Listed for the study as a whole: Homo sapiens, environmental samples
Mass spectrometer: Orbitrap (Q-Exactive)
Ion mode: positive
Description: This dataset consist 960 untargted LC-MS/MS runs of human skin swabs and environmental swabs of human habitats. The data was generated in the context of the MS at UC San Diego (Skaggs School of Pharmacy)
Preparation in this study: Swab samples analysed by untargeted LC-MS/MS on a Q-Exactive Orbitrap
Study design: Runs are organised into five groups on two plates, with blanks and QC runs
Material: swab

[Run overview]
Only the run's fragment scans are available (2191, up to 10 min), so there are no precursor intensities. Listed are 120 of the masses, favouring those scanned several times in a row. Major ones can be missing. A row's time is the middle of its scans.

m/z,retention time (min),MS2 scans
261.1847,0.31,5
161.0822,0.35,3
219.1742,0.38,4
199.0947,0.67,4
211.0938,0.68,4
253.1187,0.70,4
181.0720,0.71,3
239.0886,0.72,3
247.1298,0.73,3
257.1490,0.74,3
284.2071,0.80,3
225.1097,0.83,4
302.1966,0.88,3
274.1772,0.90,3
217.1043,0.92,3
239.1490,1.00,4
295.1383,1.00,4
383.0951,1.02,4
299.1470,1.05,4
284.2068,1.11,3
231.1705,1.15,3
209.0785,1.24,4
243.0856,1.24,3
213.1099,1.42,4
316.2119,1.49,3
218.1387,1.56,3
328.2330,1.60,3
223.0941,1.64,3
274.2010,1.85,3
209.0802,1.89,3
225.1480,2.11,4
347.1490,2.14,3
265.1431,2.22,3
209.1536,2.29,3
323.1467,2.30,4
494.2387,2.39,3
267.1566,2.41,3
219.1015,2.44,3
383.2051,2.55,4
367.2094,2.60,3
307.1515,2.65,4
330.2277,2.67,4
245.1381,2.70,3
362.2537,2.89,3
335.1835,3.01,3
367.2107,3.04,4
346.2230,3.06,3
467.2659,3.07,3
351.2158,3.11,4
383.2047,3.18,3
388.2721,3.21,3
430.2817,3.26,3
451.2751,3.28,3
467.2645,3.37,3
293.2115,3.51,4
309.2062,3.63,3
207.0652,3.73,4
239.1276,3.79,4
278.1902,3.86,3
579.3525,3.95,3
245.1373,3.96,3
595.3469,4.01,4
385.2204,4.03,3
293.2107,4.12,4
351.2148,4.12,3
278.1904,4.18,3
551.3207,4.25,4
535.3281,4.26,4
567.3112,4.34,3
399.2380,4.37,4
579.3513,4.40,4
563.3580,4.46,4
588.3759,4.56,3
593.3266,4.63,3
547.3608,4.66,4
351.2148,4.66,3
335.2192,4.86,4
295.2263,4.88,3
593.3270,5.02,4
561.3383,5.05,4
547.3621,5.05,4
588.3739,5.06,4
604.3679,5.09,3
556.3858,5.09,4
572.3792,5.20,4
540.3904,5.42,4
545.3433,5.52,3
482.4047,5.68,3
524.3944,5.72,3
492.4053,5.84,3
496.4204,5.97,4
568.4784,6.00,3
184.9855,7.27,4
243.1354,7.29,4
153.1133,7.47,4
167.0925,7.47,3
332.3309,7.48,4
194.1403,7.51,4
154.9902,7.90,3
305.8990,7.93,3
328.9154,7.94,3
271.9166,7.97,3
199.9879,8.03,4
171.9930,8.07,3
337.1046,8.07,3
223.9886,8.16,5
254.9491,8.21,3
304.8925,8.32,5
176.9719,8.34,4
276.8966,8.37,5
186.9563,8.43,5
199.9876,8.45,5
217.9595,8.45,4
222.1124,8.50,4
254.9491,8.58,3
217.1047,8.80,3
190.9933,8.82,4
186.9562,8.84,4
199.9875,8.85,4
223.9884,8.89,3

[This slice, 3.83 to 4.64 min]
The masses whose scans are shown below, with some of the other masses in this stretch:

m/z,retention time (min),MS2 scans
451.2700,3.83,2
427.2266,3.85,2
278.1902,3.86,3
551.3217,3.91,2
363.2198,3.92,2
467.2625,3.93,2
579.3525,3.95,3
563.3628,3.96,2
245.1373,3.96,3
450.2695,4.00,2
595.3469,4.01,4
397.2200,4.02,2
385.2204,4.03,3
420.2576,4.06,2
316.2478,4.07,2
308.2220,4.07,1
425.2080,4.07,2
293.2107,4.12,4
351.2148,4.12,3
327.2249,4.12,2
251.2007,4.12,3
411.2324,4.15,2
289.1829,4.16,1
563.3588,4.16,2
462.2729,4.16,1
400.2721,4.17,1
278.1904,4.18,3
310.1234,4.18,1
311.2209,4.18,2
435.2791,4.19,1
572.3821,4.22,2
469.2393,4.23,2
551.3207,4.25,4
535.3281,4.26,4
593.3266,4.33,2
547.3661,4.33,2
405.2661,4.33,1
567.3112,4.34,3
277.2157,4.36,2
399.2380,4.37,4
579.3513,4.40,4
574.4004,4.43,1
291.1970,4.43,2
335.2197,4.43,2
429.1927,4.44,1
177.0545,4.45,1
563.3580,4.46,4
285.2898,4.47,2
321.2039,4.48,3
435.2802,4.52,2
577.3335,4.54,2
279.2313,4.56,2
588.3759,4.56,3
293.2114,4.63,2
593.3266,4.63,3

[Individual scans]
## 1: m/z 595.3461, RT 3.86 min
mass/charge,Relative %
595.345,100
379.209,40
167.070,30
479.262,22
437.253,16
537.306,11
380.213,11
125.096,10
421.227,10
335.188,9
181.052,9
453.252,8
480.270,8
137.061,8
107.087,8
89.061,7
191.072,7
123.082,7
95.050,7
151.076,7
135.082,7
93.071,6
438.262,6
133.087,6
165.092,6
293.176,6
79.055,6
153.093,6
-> Low-mass fragments fit 165.092 C10H13O2+.

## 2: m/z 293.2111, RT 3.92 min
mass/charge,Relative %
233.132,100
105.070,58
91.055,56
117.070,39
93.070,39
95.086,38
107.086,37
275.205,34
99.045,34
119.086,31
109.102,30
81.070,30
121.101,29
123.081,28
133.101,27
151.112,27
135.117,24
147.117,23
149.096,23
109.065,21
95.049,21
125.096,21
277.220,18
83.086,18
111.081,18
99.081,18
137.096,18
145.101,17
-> Likely formula C18H28O3 ([M+H]+, ion C18H29O3+).
Annotated peaks: m/z 151.112 C10H15O+ | m/z 149.096 C10H13O+ | m/z 147.117 C11H15+ | m/z 145.101 C11H13+ | m/z 137.096 C9H13O+ | m/z 135.117 C10H15+ | m/z 133.101 C10H13+ | m/z 119.086 C9H11+ | m/z 117.070 C9H9+ | m/z 111.081 C7H11O+ | m/z 109.102 C8H13+ | m/z 109.065 C7H9O+ | m/z 107.086 C8H11+ | m/z 105.070 C8H9+ | m/z 99.081 C6H11O+ | m/z 99.045 C5H7O2+ | m/z 95.086 C7H11+ | m/z 95.049 C6H7O+ | m/z 93.070 C7H9+ | m/z 91.055 C7H7+ | m/z 83.086 C6H11+ | m/z 81.070 C6H9+

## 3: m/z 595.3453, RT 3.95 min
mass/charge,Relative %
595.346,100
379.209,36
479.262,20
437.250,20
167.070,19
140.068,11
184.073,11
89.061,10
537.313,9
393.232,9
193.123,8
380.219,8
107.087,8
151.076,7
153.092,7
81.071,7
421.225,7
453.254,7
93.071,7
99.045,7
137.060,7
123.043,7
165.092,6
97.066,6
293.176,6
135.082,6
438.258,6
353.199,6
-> Likely formula C30H52O10 ([M+Na]+, ion C30H52NaO10+). A better scan would help confirm this.
Annotated peaks: m/z 595.346 C30H52NaO10+ (precursor) | m/z 479.262 C24H40NaO8+ | m/z 437.250 C22H38NaO7+ | m/z 380.219 C21H32O6+• | m/z 379.209 C19H32NaO6+ | m/z 293.176 C17H25O4+ | m/z 193.123 C12H17O2+ | m/z 167.070 C9H11O3+ | m/z 151.076 C9H11O2+ | m/z 137.060 C8H9O2+ | m/z 123.043 C7H7O2+

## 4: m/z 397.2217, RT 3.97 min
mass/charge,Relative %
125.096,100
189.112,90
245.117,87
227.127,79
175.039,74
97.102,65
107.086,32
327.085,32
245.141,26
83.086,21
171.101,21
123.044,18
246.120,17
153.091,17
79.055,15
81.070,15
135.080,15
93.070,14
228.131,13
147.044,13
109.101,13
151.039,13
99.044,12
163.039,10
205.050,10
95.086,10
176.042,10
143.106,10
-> Low-mass fragments fit 171.101 C9H15O3+, 135.080 C9H11O+, 123.044 C7H7O2+, 109.101 C8H13+, 107.086 C8H11+, 99.044 C5H7O2+, 97.102 C7H13+, 95.086 C7H11+, 93.070 C7H9+, 83.086 C6H11+, 81.070 C6H9+, 79.055 C6H7+.

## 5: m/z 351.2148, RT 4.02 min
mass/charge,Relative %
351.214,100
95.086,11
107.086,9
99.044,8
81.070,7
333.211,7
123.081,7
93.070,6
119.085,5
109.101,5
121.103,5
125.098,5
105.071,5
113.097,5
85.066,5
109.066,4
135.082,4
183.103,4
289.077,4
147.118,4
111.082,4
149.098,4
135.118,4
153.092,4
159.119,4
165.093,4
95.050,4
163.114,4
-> Low-mass fragments fit 119.085 C9H11+, 109.101 C8H13+, 107.086 C8H11+, 99.044 C5H7O2+, 95.086 C7H11+, 93.070 C7H9+, 81.070 C6H9+. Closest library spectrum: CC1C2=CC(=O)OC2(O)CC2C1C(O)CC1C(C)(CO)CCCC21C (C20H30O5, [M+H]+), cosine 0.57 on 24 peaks; too weak to name it.

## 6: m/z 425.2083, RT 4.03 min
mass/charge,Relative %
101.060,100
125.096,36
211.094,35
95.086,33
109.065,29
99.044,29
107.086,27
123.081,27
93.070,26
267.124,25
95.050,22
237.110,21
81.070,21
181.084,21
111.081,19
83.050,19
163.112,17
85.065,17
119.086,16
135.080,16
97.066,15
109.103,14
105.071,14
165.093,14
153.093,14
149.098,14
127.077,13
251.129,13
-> Low-mass fragments fit 163.112 C11H15O+, 135.080 C9H11O+, 119.086 C9H11+, 111.081 C7H11O+, 109.065 C7H9O+, 107.086 C8H11+, 101.060 C5H9O2+, 99.044 C5H7O2+, 95.086 C7H11+, 95.050 C6H7O+, 93.070 C7H9+, 85.065 C5H9O+, 83.050 C5H7O+, 81.070 C6H9+.

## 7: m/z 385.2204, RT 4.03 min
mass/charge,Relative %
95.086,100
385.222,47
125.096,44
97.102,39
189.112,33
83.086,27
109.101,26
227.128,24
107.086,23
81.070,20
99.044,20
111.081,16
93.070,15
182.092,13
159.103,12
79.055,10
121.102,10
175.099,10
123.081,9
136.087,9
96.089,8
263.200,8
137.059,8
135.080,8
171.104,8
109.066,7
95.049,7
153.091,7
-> Low-mass fragments fit 136.087 C7H10N3+, 135.080 C9H11O+, 111.081 C7H11O+, 109.101 C8H13+, 107.086 C8H11+, 99.044 C5H7O2+, 97.102 C7H13+, 95.086 C7H11+, 95.049 C6H7O+, 93.070 C7H9+, 83.086 C6H11+, 81.070 C6H9+, 79.055 C6H7+. Tentative formulas, best first: C20H33O7+ 0.22.

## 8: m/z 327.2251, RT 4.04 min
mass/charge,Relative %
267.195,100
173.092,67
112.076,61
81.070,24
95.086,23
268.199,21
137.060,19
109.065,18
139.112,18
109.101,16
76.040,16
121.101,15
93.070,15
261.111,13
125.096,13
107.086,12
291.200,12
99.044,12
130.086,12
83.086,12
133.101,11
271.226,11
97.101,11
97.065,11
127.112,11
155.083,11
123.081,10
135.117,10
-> Low-mass fragments fit 130.086 C6H12NO2+, 127.112 C8H15O+, 112.076 C6H10NO+, 109.101 C8H13+, 109.065 C7H9O+, 107.086 C8H11+, 99.044 C5H7O2+, 97.101 C7H13+, 97.065 C6H9O+, 95.086 C7H11+, 93.070 C7H9+, 83.086 C6H11+, 81.070 C6H9+, 76.040 C2H6NO2+.

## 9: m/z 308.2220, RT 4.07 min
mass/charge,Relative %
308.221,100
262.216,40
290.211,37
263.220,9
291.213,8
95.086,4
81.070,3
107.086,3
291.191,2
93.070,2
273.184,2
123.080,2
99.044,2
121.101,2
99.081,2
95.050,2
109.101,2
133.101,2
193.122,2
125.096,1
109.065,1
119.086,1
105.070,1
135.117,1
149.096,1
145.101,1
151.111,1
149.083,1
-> Composition C18H30NO3+; not identified further.
Annotated peaks: m/z 308.221 C18H30NO3+ (precursor) | m/z 290.211 C18H28NO2+ (H2O lost) | m/z 273.184 C18H25O2+ (H2O + NH3 lost) | m/z 262.216 C17H28NO+ (CH2O2 lost) | m/z 107.086 C8H11+ | m/z 99.081 C6H11O+ | m/z 99.044 C5H7O2+ | m/z 95.086 C7H11+ | m/z 93.070 C7H9+ | m/z 81.070 C6H9+

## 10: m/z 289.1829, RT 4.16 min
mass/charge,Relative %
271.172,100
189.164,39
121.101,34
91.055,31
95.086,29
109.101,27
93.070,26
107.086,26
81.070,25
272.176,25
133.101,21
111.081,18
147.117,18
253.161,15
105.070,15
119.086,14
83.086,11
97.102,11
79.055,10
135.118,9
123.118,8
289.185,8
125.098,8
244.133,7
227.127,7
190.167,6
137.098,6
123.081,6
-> Formula only (level 4): ion C15H29O3S+; adduct uncertain.
Annotated peaks: m/z 289.185 C15H29O3S+ (precursor) | m/z 271.172 C15H27O2S+ (H2O lost) | m/z 253.161 C15H25OS+ (2 H2O lost) | m/z 189.164 C14H21+ | m/z 147.117 C11H15+ | m/z 133.101 C10H13+ | m/z 119.086 C9H11+ | m/z 111.081 C7H11O+ | m/z 109.101 C8H13+ | m/z 107.086 C8H11+ | m/z 105.070 C8H9+ | m/z 97.102 C7H13+ | m/z 95.086 C7H11+ | m/z 93.070 C7H9+ | m/z 91.055 C7H7+ | m/z 83.086 C6H11+ | m/z 81.070 C6H9+ | m/z 79.055 C6H7+

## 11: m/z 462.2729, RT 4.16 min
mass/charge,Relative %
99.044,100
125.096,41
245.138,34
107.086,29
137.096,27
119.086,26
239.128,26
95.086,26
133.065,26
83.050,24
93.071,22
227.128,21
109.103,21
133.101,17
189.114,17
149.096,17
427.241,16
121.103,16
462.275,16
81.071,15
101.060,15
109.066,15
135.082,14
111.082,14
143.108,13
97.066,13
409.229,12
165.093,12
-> Low-mass fragments fit 149.096 C10H13O+, 137.096 C9H13O+, 133.101 C10H13+, 119.086 C9H11+, 107.086 C8H11+, 101.060 C5H9O2+, 99.044 C5H7O2+, 95.086 C7H11+, 81.071 C6H9+.

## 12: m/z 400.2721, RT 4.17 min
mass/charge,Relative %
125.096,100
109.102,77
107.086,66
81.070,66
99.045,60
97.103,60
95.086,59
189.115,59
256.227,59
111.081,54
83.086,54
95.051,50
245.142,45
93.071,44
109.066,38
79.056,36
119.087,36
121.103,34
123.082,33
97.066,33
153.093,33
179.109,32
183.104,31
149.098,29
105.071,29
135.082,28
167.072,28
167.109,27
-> Low-mass fragments fit 111.081 C7H11O+, 109.102 C8H13+, 107.086 C8H11+, 99.045 C5H7O2+, 95.086 C7H11+, 83.086 C6H11+, 81.070 C6H9+.

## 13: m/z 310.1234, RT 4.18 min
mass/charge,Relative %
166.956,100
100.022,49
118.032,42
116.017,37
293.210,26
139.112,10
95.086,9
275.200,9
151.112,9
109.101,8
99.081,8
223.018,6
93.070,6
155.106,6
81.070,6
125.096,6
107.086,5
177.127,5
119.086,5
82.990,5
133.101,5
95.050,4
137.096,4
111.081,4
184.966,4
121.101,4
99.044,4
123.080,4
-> Low-mass fragments fit 155.106 C9H15O2+, 151.112 C10H15O+, 139.112 C9H15O+, 109.101 C8H13+, 99.081 C6H11O+, 95.086 C7H11+, 93.070 C7H9+, 81.070 C6H9+.

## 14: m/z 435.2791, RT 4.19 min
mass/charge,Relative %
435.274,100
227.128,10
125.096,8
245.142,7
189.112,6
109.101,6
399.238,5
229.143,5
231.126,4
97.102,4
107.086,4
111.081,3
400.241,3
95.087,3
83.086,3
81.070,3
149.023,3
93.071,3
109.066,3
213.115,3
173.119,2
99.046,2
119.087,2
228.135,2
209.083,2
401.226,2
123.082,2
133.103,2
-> Best ion formula, uncertain: C21H40NO8+. What was isolated is the M+1 isotope of that ion.

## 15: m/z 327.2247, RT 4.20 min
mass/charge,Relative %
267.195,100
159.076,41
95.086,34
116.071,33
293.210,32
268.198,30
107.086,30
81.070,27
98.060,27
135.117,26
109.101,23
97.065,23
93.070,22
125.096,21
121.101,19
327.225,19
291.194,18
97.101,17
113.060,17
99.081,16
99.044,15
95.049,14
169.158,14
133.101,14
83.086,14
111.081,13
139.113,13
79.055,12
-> Low-mass fragments fit 116.071 C5H10NO2+, 113.060 C6H9O2+, 111.081 C7H11O+, 109.101 C8H13+, 107.086 C8H11+, 99.081 C6H11O+, 99.044 C5H7O2+, 98.060 C5H8NO+, 97.101 C7H13+, 97.065 C6H9O+, 95.086 C7H11+, 95.049 C6H7O+, 93.070 C7H9+, 83.086 C6H11+, 81.070 C6H9+, 79.055 C6H7+.

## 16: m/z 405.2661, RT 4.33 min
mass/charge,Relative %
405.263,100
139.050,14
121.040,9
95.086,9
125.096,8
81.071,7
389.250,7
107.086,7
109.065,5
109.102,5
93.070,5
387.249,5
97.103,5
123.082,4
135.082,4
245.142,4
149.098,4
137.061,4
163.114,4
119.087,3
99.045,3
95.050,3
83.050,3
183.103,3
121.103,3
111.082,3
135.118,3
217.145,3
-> Low-mass fragments fit 139.050 C6H7N2O2+, 109.102 C8H13+, 109.065 C7H9O+, 107.086 C8H11+, 95.086 C7H11+, 93.070 C7H9+, 81.071 C6H9+.

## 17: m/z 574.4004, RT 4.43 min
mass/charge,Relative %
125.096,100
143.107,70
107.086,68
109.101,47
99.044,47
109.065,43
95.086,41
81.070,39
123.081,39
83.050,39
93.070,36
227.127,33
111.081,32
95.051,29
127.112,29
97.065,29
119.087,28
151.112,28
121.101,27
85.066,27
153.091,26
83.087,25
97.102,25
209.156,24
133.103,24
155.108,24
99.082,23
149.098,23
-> Low-mass fragments fit 151.112 C10H15O+, 143.107 C8H15O2+, 127.112 C8H15O+, 111.081 C7H11O+, 109.101 C8H13+, 109.065 C7H9O+, 107.086 C8H11+, 99.044 C5H7O2+, 97.065 C6H9O+, 95.086 C7H11+, 93.070 C7H9+, 83.050 C5H7O+, 81.070 C6H9+.

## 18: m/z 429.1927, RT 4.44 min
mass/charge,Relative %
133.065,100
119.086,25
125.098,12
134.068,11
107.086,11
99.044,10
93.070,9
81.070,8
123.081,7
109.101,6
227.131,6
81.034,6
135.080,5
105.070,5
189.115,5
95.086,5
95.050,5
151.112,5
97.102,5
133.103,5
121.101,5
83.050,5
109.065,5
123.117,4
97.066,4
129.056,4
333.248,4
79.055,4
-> Composition C24H29O7+; not identified further.
Annotated peaks: m/z 151.112 C10H15O+ | m/z 135.080 C9H11O+ | m/z 133.065 C9H9O+ | m/z 123.117 C9H15+ | m/z 119.086 C9H11+ | m/z 109.101 C8H13+ | m/z 109.065 C7H9O+ | m/z 107.086 C8H11+ | m/z 105.070 C8H9+ | m/z 99.044 C5H7O2+ | m/z 97.102 C7H13+ | m/z 95.086 C7H11+ | m/z 95.050 C6H7O+ | m/z 93.070 C7H9+ | m/z 83.050 C5H7O+ | m/z 81.070 C6H9+ | m/z 81.034 C5H5O+

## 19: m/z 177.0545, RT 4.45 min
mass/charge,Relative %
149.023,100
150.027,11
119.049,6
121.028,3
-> Composition C10H9O3+; not identified further. Possibly formed in the source.
Annotated peaks: m/z 149.023 C8H5O3+ (C2H4 lost) | m/z 119.049 C8H7O+ (C2H2O2 lost)

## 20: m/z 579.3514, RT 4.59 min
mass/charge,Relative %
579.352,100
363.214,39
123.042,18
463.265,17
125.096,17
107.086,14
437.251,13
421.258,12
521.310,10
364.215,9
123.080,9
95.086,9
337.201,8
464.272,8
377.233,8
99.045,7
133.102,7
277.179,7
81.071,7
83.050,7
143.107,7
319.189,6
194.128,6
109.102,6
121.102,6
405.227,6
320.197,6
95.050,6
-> Best ion formula, uncertain: C32H51O9+. A better scan would help confirm this.
Annotated peaks: m/z 579.352 C32H51O9+ (precursor) | m/z 521.310 C29H45O8+ (C3H6O lost) | m/z 421.258 C24H37O6+ | m/z 405.227 C23H33O6+ | m/z 377.233 C22H33O5+ | m/z 337.201 C19H29O5+ | m/z 320.197 C19H28O4+• | m/z 319.189 C19H27O4+ | m/z 277.179 C17H25O3+ | m/z 143.107 C8H15O2+ | m/z 133.102 C10H13+ | m/z 109.102 C8H13+ | m/z 107.086 C8H11+ | m/z 99.045 C5H7O2+ | m/z 95.086 C7H11+ | m/z 95.050 C6H7O+ | m/z 83.050 C5H7O+ | m/z 81.071 C6H9+

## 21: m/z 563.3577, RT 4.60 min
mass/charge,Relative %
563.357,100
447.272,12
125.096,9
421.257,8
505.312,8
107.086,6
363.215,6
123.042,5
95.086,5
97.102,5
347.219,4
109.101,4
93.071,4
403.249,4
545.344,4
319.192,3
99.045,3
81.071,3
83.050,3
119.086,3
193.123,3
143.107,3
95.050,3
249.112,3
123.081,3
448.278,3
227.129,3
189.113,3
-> Best ion formula, uncertain: C32H51O8+.
Annotated peaks: m/z 563.357 C32H51O8+ (precursor) | m/z 403.249 C24H35O5+ | m/z 319.192 C19H27O4+ | m/z 249.112 C14H17O4+ | m/z 227.129 C12H19O4+ | m/z 193.123 C12H17O2+ | m/z 189.113 C9H17O4+ | m/z 143.107 C8H15O2+ | m/z 119.086 C9H11+ | m/z 109.101 C8H13+ | m/z 107.086 C8H11+ | m/z 99.045 C5H7O2+ | m/z 97.102 C7H13+ | m/z 95.086 C7H11+ | m/z 95.050 C6H7O+ | m/z 93.071 C7H9+ | m/z 83.050 C5H7O+ | m/z 81.071 C6H9+

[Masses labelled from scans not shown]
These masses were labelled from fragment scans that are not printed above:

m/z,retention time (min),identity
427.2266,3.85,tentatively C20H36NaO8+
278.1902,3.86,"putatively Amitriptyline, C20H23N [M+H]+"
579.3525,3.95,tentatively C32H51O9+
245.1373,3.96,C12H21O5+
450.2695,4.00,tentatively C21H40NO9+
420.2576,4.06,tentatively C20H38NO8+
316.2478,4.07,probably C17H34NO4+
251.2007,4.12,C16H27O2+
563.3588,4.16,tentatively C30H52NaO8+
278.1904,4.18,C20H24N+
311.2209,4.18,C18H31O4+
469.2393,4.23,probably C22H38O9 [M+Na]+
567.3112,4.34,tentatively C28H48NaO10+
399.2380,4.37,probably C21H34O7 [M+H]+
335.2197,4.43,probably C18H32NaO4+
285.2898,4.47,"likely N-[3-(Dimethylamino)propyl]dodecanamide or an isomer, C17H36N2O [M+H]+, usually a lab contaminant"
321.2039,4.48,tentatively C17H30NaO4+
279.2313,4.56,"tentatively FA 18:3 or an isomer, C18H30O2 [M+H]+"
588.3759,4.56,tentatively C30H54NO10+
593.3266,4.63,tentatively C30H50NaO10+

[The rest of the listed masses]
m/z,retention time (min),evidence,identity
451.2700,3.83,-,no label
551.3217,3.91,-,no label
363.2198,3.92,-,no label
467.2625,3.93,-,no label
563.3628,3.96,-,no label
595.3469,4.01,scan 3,probably C30H52O10 [M+Na]+
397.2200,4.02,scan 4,no label
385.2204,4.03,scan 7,no label
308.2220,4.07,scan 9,C18H30NO3+
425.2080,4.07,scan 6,no label
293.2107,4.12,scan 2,probably C18H28O3 [M+H]+
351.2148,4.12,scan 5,no label
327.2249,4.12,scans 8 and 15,no label
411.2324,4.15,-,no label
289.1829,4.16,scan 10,C15H29O3S+
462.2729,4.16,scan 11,no label
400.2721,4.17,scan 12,no label
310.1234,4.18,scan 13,no label
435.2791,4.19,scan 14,perhaps an isotope peak of C21H40NO8+
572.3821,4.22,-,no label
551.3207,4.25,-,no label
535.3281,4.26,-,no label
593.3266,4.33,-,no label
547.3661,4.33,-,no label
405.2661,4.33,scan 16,no label
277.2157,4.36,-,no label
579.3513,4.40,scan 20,tentatively C32H51O9+
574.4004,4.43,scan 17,no label
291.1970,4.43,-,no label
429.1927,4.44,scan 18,C24H29O7+
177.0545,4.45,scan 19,C10H9O3+
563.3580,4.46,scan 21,tentatively C32H51O8+
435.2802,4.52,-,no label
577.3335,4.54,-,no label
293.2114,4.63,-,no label